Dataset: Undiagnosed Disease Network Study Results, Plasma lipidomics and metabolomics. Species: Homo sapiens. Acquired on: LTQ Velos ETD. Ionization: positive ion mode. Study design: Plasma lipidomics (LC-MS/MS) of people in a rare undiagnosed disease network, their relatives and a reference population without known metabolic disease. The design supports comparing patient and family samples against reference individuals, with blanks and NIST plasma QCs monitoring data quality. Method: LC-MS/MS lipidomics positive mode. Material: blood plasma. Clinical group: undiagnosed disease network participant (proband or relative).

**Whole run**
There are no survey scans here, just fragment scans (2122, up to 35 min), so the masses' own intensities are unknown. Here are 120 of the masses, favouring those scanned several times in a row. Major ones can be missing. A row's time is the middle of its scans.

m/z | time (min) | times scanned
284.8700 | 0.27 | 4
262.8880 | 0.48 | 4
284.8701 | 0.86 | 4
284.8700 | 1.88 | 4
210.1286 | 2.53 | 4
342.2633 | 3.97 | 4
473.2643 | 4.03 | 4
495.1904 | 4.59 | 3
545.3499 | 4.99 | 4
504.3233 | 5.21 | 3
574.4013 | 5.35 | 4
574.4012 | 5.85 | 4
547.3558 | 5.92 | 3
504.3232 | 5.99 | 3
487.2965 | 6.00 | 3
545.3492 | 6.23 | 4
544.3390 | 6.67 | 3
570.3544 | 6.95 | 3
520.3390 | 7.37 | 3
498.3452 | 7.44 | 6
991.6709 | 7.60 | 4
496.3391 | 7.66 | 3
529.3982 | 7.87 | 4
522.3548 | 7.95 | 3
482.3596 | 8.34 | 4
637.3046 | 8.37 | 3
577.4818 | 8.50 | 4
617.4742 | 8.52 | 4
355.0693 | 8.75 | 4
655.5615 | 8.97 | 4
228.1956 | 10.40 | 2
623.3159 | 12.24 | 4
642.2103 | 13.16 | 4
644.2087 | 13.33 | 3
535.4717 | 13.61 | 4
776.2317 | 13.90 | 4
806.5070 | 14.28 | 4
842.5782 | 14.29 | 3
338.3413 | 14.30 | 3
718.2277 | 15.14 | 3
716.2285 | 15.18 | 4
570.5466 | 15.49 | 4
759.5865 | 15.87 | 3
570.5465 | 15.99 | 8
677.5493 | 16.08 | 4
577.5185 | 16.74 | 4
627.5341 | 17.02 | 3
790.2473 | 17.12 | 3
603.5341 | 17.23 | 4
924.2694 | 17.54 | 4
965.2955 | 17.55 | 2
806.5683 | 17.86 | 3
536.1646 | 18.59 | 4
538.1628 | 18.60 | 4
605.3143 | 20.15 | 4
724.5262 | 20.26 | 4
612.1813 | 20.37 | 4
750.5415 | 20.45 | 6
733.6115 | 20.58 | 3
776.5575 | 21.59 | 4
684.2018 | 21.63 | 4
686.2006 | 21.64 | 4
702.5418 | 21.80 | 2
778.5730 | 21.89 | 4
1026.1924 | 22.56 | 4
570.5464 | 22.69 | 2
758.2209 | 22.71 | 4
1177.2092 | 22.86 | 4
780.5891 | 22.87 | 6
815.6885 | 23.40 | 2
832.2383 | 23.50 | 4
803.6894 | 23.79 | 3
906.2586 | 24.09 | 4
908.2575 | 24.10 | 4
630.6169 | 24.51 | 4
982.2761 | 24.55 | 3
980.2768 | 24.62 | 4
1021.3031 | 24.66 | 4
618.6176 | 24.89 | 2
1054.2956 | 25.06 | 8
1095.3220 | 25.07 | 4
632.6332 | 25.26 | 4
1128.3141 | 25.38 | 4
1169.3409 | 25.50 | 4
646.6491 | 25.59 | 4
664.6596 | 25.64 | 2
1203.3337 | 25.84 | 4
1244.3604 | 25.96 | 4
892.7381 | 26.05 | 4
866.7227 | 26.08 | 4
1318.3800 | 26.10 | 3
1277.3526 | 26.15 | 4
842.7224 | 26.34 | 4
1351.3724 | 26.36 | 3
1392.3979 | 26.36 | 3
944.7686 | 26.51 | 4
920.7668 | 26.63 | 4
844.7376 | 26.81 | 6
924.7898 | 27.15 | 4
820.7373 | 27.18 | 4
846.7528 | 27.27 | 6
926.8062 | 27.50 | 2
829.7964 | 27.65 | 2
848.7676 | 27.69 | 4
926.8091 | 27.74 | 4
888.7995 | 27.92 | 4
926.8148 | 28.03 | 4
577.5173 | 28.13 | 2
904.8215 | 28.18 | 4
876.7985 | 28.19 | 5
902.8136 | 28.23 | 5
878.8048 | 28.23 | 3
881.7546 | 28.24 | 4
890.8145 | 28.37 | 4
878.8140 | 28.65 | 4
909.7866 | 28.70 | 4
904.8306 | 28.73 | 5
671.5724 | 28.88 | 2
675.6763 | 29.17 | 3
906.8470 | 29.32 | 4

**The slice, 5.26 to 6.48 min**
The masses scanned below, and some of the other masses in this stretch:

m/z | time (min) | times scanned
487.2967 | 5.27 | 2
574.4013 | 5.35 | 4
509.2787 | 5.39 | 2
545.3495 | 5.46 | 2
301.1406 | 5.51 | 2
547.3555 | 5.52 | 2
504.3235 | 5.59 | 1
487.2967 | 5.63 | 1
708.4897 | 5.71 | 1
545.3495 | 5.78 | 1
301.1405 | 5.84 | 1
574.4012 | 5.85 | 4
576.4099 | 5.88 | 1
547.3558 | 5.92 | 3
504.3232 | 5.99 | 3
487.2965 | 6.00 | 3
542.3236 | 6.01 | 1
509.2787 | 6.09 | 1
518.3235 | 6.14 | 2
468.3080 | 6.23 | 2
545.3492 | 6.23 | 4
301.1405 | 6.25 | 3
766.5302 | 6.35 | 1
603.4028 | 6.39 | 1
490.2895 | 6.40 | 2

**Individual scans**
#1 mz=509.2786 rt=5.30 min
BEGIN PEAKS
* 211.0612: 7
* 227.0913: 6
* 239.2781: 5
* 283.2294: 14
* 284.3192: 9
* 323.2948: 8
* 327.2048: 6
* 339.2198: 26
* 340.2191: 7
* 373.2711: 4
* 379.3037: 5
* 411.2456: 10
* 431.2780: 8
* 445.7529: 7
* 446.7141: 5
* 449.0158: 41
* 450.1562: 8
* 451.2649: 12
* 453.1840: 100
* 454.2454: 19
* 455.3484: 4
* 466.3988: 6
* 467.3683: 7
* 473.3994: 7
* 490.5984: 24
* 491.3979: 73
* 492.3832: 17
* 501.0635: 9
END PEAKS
Best ion formula, uncertain: C29H43NaO4P+. This ion alone may not settle the call. Much of the strong signal is not assigned to this ion.

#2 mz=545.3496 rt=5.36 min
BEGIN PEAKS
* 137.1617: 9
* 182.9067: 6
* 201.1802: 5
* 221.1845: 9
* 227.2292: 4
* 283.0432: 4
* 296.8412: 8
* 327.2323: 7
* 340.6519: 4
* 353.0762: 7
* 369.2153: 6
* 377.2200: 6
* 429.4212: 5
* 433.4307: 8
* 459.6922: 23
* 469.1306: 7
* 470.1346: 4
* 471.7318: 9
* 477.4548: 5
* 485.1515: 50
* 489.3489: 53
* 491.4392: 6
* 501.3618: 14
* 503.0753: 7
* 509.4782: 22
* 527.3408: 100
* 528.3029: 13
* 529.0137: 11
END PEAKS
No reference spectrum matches. No confident formula. Precursor loses H2O to 527.3408, CO2 to 501.3618.

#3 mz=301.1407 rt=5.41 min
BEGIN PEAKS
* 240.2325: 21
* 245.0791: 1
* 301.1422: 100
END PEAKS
Composition C16H22NaO4+; not identified further. This ion alone may not settle the call.

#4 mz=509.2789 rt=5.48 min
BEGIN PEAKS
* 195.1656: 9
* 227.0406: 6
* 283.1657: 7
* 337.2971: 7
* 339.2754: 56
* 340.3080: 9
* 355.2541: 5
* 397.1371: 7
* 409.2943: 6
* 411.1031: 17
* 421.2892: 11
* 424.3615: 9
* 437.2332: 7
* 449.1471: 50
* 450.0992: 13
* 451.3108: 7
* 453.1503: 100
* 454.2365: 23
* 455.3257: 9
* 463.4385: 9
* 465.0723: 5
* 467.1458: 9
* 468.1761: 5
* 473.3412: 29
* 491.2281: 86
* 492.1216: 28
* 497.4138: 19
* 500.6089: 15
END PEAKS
Best ion formula, uncertain: C29H43NaO4P+. This ion alone may not settle the call. Much of the strong signal is not assigned to this ion.

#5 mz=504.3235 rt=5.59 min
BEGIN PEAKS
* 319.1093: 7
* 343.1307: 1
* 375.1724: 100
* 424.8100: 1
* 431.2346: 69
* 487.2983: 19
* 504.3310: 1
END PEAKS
Best ion formula, uncertain: C29H47NO4P+.
Candidates for C29H43O4P [M+NH4]+, with the chance of each: 0.47 CC(C)(C)c1cc2c(c(C(C)(C)C)c1)OP(=O)(O)Oc1c(cc(C(C)(C)C)cc1C(C)(C)C)C2; 0.53 something else
Peaks: m/z 487.2983 C29H44O4P+ loss of NH3; m/z 431.2346 C25H36O4P+ loss of C4H11N; m/z 375.1724 C21H28O4P+; m/z 319.1093 C17H20O4P+

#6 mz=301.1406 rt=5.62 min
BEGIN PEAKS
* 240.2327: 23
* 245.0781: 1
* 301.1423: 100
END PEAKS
Composition C16H22NaO4+; not identified further. This ion alone may not settle the call.

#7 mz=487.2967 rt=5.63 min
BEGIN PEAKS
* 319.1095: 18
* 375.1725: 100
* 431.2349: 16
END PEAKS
Tentatively CC(C)(C)c1cc2c(c(C(C)(C)C)c1)OP(=O)(O)Oc1c(cc(C(C)(C)C)cc1C(C)(C)C)C2 (C29H43O4P, [M+H]+).
Candidates for C29H43O4P [M+H]+, with the chance of each: 0.53 CC(C)(C)c1cc2c(c(C(C)(C)C)c1)OP(=O)(O)Oc1c(cc(C(C)(C)C)cc1C(C)(C)C)C2; 0.04 CC(C)(C)c1ccc2c(C(C)(C)C)c1Cc1c(C(C)(C)C)ccc(c1C(C)(C)C)OP(=O)(O)O2; 0.04 COP1(=O)Oc2c(cc(C(C)(C)C)cc2C(C)(C)C)-c2cc(C(C)(C)C)cc(C(C)(C)C)c2O1; 0.04 CC(C)(C)c1cc2c(c(C(C)(C)C)c1)Cc1c(cc(C(C)(C)C)cc1C(C)(C)C)OP(=O)(O)O2; 0.35 something else
Peaks: m/z 431.2349 C25H36O4P+ loss of C4H8; m/z 375.1725 C21H28O4P+; m/z 319.1095 C17H20O4P+

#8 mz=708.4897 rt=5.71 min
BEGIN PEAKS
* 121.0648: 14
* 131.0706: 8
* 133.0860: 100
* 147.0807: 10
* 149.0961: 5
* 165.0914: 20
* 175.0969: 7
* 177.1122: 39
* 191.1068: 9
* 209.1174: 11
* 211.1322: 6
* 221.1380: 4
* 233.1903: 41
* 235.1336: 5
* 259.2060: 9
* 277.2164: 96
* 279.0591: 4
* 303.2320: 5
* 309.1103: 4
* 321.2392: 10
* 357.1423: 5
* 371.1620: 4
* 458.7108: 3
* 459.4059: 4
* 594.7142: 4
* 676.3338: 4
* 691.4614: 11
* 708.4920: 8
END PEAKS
Ion C36H70NO12+, likely [M+NH4]+ of C36H66O12; structure open.
Candidates for C36H66O12 [M+NH4]+, with the chance of each: 0.44 Octoxynol-11, CC(C)(C)CC(C)(C)c1ccc(OCCOCCOCCOCCOCCOCCOCCOCCOCCOCCOCCO)cc1; 0.20 CCCCCCCCc1ccc(OCCOCCOCCOCCOCCOCCOCCOCCOCCOCCOCCO)cc1; 0.36 something else
Peaks: m/z 708.4920 C36H70NO12+ (precursor); m/z 691.4614 C36H67O12+ loss of NH3; m/z 303.2320 C20H31O2+; m/z 277.2164 C18H29O2+; m/z 259.2060 C18H27O+; m/z 235.1336 C14H19O3+; m/z 233.1903 C16H25O+; m/z 211.1322 C12H19O3+; m/z 209.1174 C12H17O3+; m/z 191.1068 C12H15O2+; m/z 177.1122 C8H17O4+; m/z 175.0969 C8H15O4+; m/z 165.0914 C10H13O2+; m/z 149.0961 C10H13O+; m/z 147.0807 C10H11O+; m/z 133.0860 C6H13O3+; m/z 131.0706 C6H11O3+; m/z 121.0648 C8H9O+

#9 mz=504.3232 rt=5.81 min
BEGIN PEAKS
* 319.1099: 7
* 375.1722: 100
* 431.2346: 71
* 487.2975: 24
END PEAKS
Best ion formula, uncertain: C29H47NO4P+.
Candidates for C29H43O4P [M+NH4]+, with the chance of each: 0.47 CC(C)(C)c1cc2c(c(C(C)(C)C)c1)OP(=O)(O)Oc1c(cc(C(C)(C)C)cc1C(C)(C)C)C2; 0.53 something else
Peaks: m/z 487.2975 C29H44O4P+ loss of NH3; m/z 431.2346 C25H36O4P+ loss of C4H11N; m/z 375.1722 C21H28O4P+; m/z 319.1099 C17H20O4P+

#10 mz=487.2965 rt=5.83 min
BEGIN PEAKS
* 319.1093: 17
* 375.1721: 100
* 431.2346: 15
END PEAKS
Tentatively CC(C)(C)c1cc2c(c(C(C)(C)C)c1)OP(=O)(O)Oc1c(cc(C(C)(C)C)cc1C(C)(C)C)C2 (C29H43O4P, [M+H]+). Class: Organic phosphoric acids and derivatives.
Candidates for C29H43O4P [M+H]+, with the chance of each: 0.53 CC(C)(C)c1cc2c(c(C(C)(C)C)c1)OP(=O)(O)Oc1c(cc(C(C)(C)C)cc1C(C)(C)C)C2; 0.04 CC(C)(C)c1ccc2c(C(C)(C)C)c1Cc1c(C(C)(C)C)ccc(c1C(C)(C)C)OP(=O)(O)O2; 0.04 COP1(=O)Oc2c(cc(C(C)(C)C)cc2C(C)(C)C)-c2cc(C(C)(C)C)cc(C(C)(C)C)c2O1; 0.04 CC(C)(C)c1cc2c(c(C(C)(C)C)c1)Cc1c(cc(C(C)(C)C)cc1C(C)(C)C)OP(=O)(O)O2; 0.35 something else
Peaks: m/z 431.2346 C25H36O4P+ loss of C4H8; m/z 375.1721 C21H28O4P+; m/z 319.1093 C17H20O4P+

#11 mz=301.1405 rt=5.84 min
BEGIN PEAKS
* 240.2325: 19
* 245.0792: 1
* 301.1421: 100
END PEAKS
Best ion formula, uncertain: C16H22NaO4+. This scan alone may not settle the call.

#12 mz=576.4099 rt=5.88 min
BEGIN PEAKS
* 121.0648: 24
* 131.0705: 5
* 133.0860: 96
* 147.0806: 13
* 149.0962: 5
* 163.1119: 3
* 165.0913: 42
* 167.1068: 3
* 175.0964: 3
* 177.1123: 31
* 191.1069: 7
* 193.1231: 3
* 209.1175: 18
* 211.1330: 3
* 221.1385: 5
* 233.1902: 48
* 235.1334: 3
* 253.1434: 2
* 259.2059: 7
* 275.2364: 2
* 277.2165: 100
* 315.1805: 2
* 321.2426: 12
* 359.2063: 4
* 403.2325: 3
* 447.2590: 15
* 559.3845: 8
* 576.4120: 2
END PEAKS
Tentatively Anapoe-X-114, CC(C)(C)CC(C)(C)c1ccc(OCCOCCOCCOCCOCCOCCOCCOCCO)cc1 (C30H54O9, [M+NH4]+).
Candidates for C30H54O9 [M+NH4]+, with the chance of each: 0.61 Anapoe-X-114, CC(C)(C)CC(C)(C)c1ccc(OCCOCCOCCOCCOCCOCCOCCOCCO)cc1; 0.39 something else
Peaks: m/z 576.4120 C30H58NO9+ (precursor); m/z 559.3845 C30H55O9+ loss of NH3; m/z 447.2590 C22H39O9+; m/z 359.2063 C18H31O7+; m/z 277.2165 C18H29O2+; m/z 259.2059 C18H27O+; m/z 233.1902 C16H25O+; m/z 221.1385 C10H21O5+; m/z 209.1175 C12H17O3+; m/z 191.1069 C12H15O2+; m/z 177.1123 C8H17O4+; m/z 165.0913 C10H13O2+; m/z 149.0962 C10H13O+; m/z 147.0806 C10H11O+; m/z 133.0860 C6H13O3+; m/z 131.0705 C6H11O3+; m/z 121.0648 C8H9O+

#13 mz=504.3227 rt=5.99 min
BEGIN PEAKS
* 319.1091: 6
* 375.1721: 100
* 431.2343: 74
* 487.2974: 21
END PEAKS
Appears at about the same time as scan 10, and together they fit one molecule, C29H43O4P, as [M+H]+ there and [M+NH4]+ here. So this ion is probably C29H47NO4P+.
Candidates for C29H43O4P [M+NH4]+, with the chance of each: 0.47 CC(C)(C)c1cc2c(c(C(C)(C)C)c1)OP(=O)(O)Oc1c(cc(C(C)(C)C)cc1C(C)(C)C)C2; 0.53 something else
Peaks: m/z 487.2974 C29H44O4P+ loss of NH3; m/z 431.2343 C25H36O4P+ loss of C4H11N; m/z 375.1721 C21H28O4P+; m/z 319.1091 C17H20O4P+

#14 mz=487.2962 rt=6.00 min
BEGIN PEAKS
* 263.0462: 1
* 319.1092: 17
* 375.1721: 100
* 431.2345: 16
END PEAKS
Tentatively CC(C)(C)c1cc2c(c(C(C)(C)C)c1)OP(=O)(O)Oc1c(cc(C(C)(C)C)cc1C(C)(C)C)C2 (C29H43O4P, [M+H]+).
Candidates for C29H43O4P [M+H]+, with the chance of each: 0.54 CC(C)(C)c1cc2c(c(C(C)(C)C)c1)OP(=O)(O)Oc1c(cc(C(C)(C)C)cc1C(C)(C)C)C2; 0.04 CC(C)(C)c1ccc2c(C(C)(C)C)c1Cc1c(C(C)(C)C)ccc(c1C(C)(C)C)OP(=O)(O)O2; 0.04 COP1(=O)Oc2c(cc(C(C)(C)C)cc2C(C)(C)C)-c2cc(C(C)(C)C)cc(C(C)(C)C)c2O1; 0.04 CC(C)(C)c1cc2c(c(C(C)(C)C)c1)Cc1c(cc(C(C)(C)C)cc1C(C)(C)C)OP(=O)(O)O2; 0.34 something else
Peaks: m/z 431.2345 C25H36O4P+ loss of C4H8; m/z 375.1721 C21H28O4P+; m/z 319.1092 C17H20O4P+

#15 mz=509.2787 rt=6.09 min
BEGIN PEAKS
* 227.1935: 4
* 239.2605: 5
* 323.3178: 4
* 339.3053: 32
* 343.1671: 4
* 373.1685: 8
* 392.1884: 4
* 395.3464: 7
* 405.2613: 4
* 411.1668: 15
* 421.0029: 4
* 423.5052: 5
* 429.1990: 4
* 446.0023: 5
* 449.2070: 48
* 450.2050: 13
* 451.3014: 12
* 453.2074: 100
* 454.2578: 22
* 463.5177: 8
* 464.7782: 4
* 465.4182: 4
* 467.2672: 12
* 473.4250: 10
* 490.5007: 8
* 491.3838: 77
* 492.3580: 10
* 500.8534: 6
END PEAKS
Composition C29H43NaO4P+; not identified further. This ion alone may not settle the call.

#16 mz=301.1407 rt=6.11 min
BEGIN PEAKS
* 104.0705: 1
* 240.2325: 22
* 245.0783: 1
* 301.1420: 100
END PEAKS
Best ion formula, uncertain: C16H22NaO4+.

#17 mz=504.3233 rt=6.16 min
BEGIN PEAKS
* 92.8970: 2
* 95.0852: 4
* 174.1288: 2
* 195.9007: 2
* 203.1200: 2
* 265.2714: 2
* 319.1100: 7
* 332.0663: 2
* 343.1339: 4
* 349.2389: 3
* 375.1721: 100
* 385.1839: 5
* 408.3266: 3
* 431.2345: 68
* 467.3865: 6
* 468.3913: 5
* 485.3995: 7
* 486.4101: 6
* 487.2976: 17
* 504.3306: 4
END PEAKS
This mass peaks at the same time as that of scan 10, and together they fit one molecule, C29H43O4P, as [M+H]+ there and [M+NH4]+ here. So this ion is probably C29H47NO4P+.
Candidates for C29H43O4P [M+NH4]+, with the chance of each: 0.47 CC(C)(C)c1cc2c(c(C(C)(C)C)c1)OP(=O)(O)Oc1c(cc(C(C)(C)C)cc1C(C)(C)C)C2; 0.53 something else
Peaks: m/z 487.2976 C29H44O4P+ loss of NH3; m/z 431.2345 C25H36O4P+ loss of C4H11N; m/z 375.1721 C21H28O4P+; m/z 319.1100 C17H20O4P+; m/z 95.0852 C7H11+

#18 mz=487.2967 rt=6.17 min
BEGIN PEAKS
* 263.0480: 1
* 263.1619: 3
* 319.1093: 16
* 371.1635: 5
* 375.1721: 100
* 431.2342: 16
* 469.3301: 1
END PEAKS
Tentatively CC(C)(C)c1cc2c(c(C(C)(C)C)c1)OP(=O)(O)Oc1c(cc(C(C)(C)C)cc1C(C)(C)C)C2 (C29H43O4P, [M+H]+). Class: Organic phosphoric acids and derivatives.
Candidates for C29H43O4P [M+H]+, with the chance of each: 0.52 CC(C)(C)c1cc2c(c(C(C)(C)C)c1)OP(=O)(O)Oc1c(cc(C(C)(C)C)cc1C(C)(C)C)C2; 0.48 something else
Peaks: m/z 431.2342 C25H36O4P+ loss of C4H8; m/z 375.1721 C21H28O4P+; m/z 319.1093 C17H20O4P+

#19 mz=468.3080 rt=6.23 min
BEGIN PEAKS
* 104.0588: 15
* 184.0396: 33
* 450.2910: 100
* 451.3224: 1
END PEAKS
Best ion formula, uncertain: C22H47NO7P+.

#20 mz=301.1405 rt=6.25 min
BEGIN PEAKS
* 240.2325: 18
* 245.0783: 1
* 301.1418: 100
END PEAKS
Composition C16H22NaO4+; not identified further. This ion alone may not settle the call.

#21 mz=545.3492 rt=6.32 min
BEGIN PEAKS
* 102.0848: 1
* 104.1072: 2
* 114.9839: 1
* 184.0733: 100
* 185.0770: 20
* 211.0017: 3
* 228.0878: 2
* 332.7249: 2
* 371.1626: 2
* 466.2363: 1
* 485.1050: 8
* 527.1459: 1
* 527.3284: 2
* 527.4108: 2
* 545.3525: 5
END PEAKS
Best ion formula, uncertain: C31H50N2O4P+. This ion alone may not settle the call.
Peaks: m/z 545.3525 C31H50N2O4P+ (precursor); m/z 184.0733 C5H15NO4P+

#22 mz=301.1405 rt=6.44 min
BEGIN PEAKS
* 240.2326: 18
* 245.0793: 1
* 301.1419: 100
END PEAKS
Composition C16H22NaO4+; not identified further. This ion alone may not settle the call.

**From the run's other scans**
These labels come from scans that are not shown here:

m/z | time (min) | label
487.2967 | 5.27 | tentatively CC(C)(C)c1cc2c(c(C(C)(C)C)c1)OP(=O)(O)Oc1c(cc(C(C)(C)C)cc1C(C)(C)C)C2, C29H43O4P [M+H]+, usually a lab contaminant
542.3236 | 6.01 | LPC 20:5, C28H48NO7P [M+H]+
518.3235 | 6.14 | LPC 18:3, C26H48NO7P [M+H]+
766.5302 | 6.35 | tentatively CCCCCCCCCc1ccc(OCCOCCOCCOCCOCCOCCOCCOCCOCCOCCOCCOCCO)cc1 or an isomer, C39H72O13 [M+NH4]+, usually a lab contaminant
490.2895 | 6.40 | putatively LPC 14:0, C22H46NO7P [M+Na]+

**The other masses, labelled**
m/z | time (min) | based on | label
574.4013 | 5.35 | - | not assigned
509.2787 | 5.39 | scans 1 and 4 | tentatively C29H43NaO4P+ (the spectrum may be mixed)
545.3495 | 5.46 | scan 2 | not assigned
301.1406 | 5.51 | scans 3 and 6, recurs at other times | probably C16H22NaO4+ (perhaps background, or a peak's tail)
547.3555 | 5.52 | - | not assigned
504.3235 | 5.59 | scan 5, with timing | probably [M+NH4]+ of the molecule that gives 487.2967 (C29H43O4P), usually a lab contaminant
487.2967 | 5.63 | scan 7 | tentatively CC(C)(C)c1cc2c(c(C(C)(C)C)c1)OP(=O)(O)Oc1c(cc(C(C)(C)C)cc1C(C)(C)C)C2, C29H43O4P [M+H]+, usually a lab contaminant
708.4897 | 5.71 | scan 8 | probably C36H66O12 [M+NH4]+
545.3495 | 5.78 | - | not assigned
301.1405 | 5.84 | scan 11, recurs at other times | tentatively C16H22NaO4+ (perhaps background, or a peak's tail)
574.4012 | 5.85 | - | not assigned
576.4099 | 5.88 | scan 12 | tentatively Anapoe-X-114, C30H54O9 [M+NH4]+, usually a lab contaminant
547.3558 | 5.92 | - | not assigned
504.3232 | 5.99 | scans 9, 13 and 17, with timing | probably [M+NH4]+ of the molecule that gives 487.2965 (C29H43O4P), usually a lab contaminant
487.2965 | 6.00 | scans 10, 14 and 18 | tentatively CC(C)(C)c1cc2c(c(C(C)(C)C)c1)OP(=O)(O)Oc1c(cc(C(C)(C)C)cc1C(C)(C)C)C2, C29H43O4P [M+H]+, usually a lab contaminant
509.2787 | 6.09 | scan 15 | probably C29H43NaO4P+
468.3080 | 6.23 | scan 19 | tentatively C22H47NO7P+
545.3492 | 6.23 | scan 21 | tentatively C31H50N2O4P+
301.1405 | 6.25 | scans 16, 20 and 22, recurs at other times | tentatively C16H22NaO4+ (perhaps background, or a peak's tail)
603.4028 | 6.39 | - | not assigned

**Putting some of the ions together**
- At 5.63 min, 2 masses probably come from one molecule, tentatively CC(C)(C)c1cc2c(c(C(C)(C)C)c1)OP(=O)(O)Oc1c(cc(C(C)(C)C)cc1C(C)(C)C)C2 (C29H43O4P), usually a lab contaminant: 487.2967 [M+H]+ and 504.3235 [M+NH4]+.
- At 6.00 min, 2 masses probably come from one molecule, tentatively CC(C)(C)c1cc2c(c(C(C)(C)C)c1)OP(=O)(O)Oc1c(cc(C(C)(C)C)cc1C(C)(C)C)C2 (C29H43O4P), usually a lab contaminant: 487.2965 [M+H]+ and 504.3232 [M+NH4]+.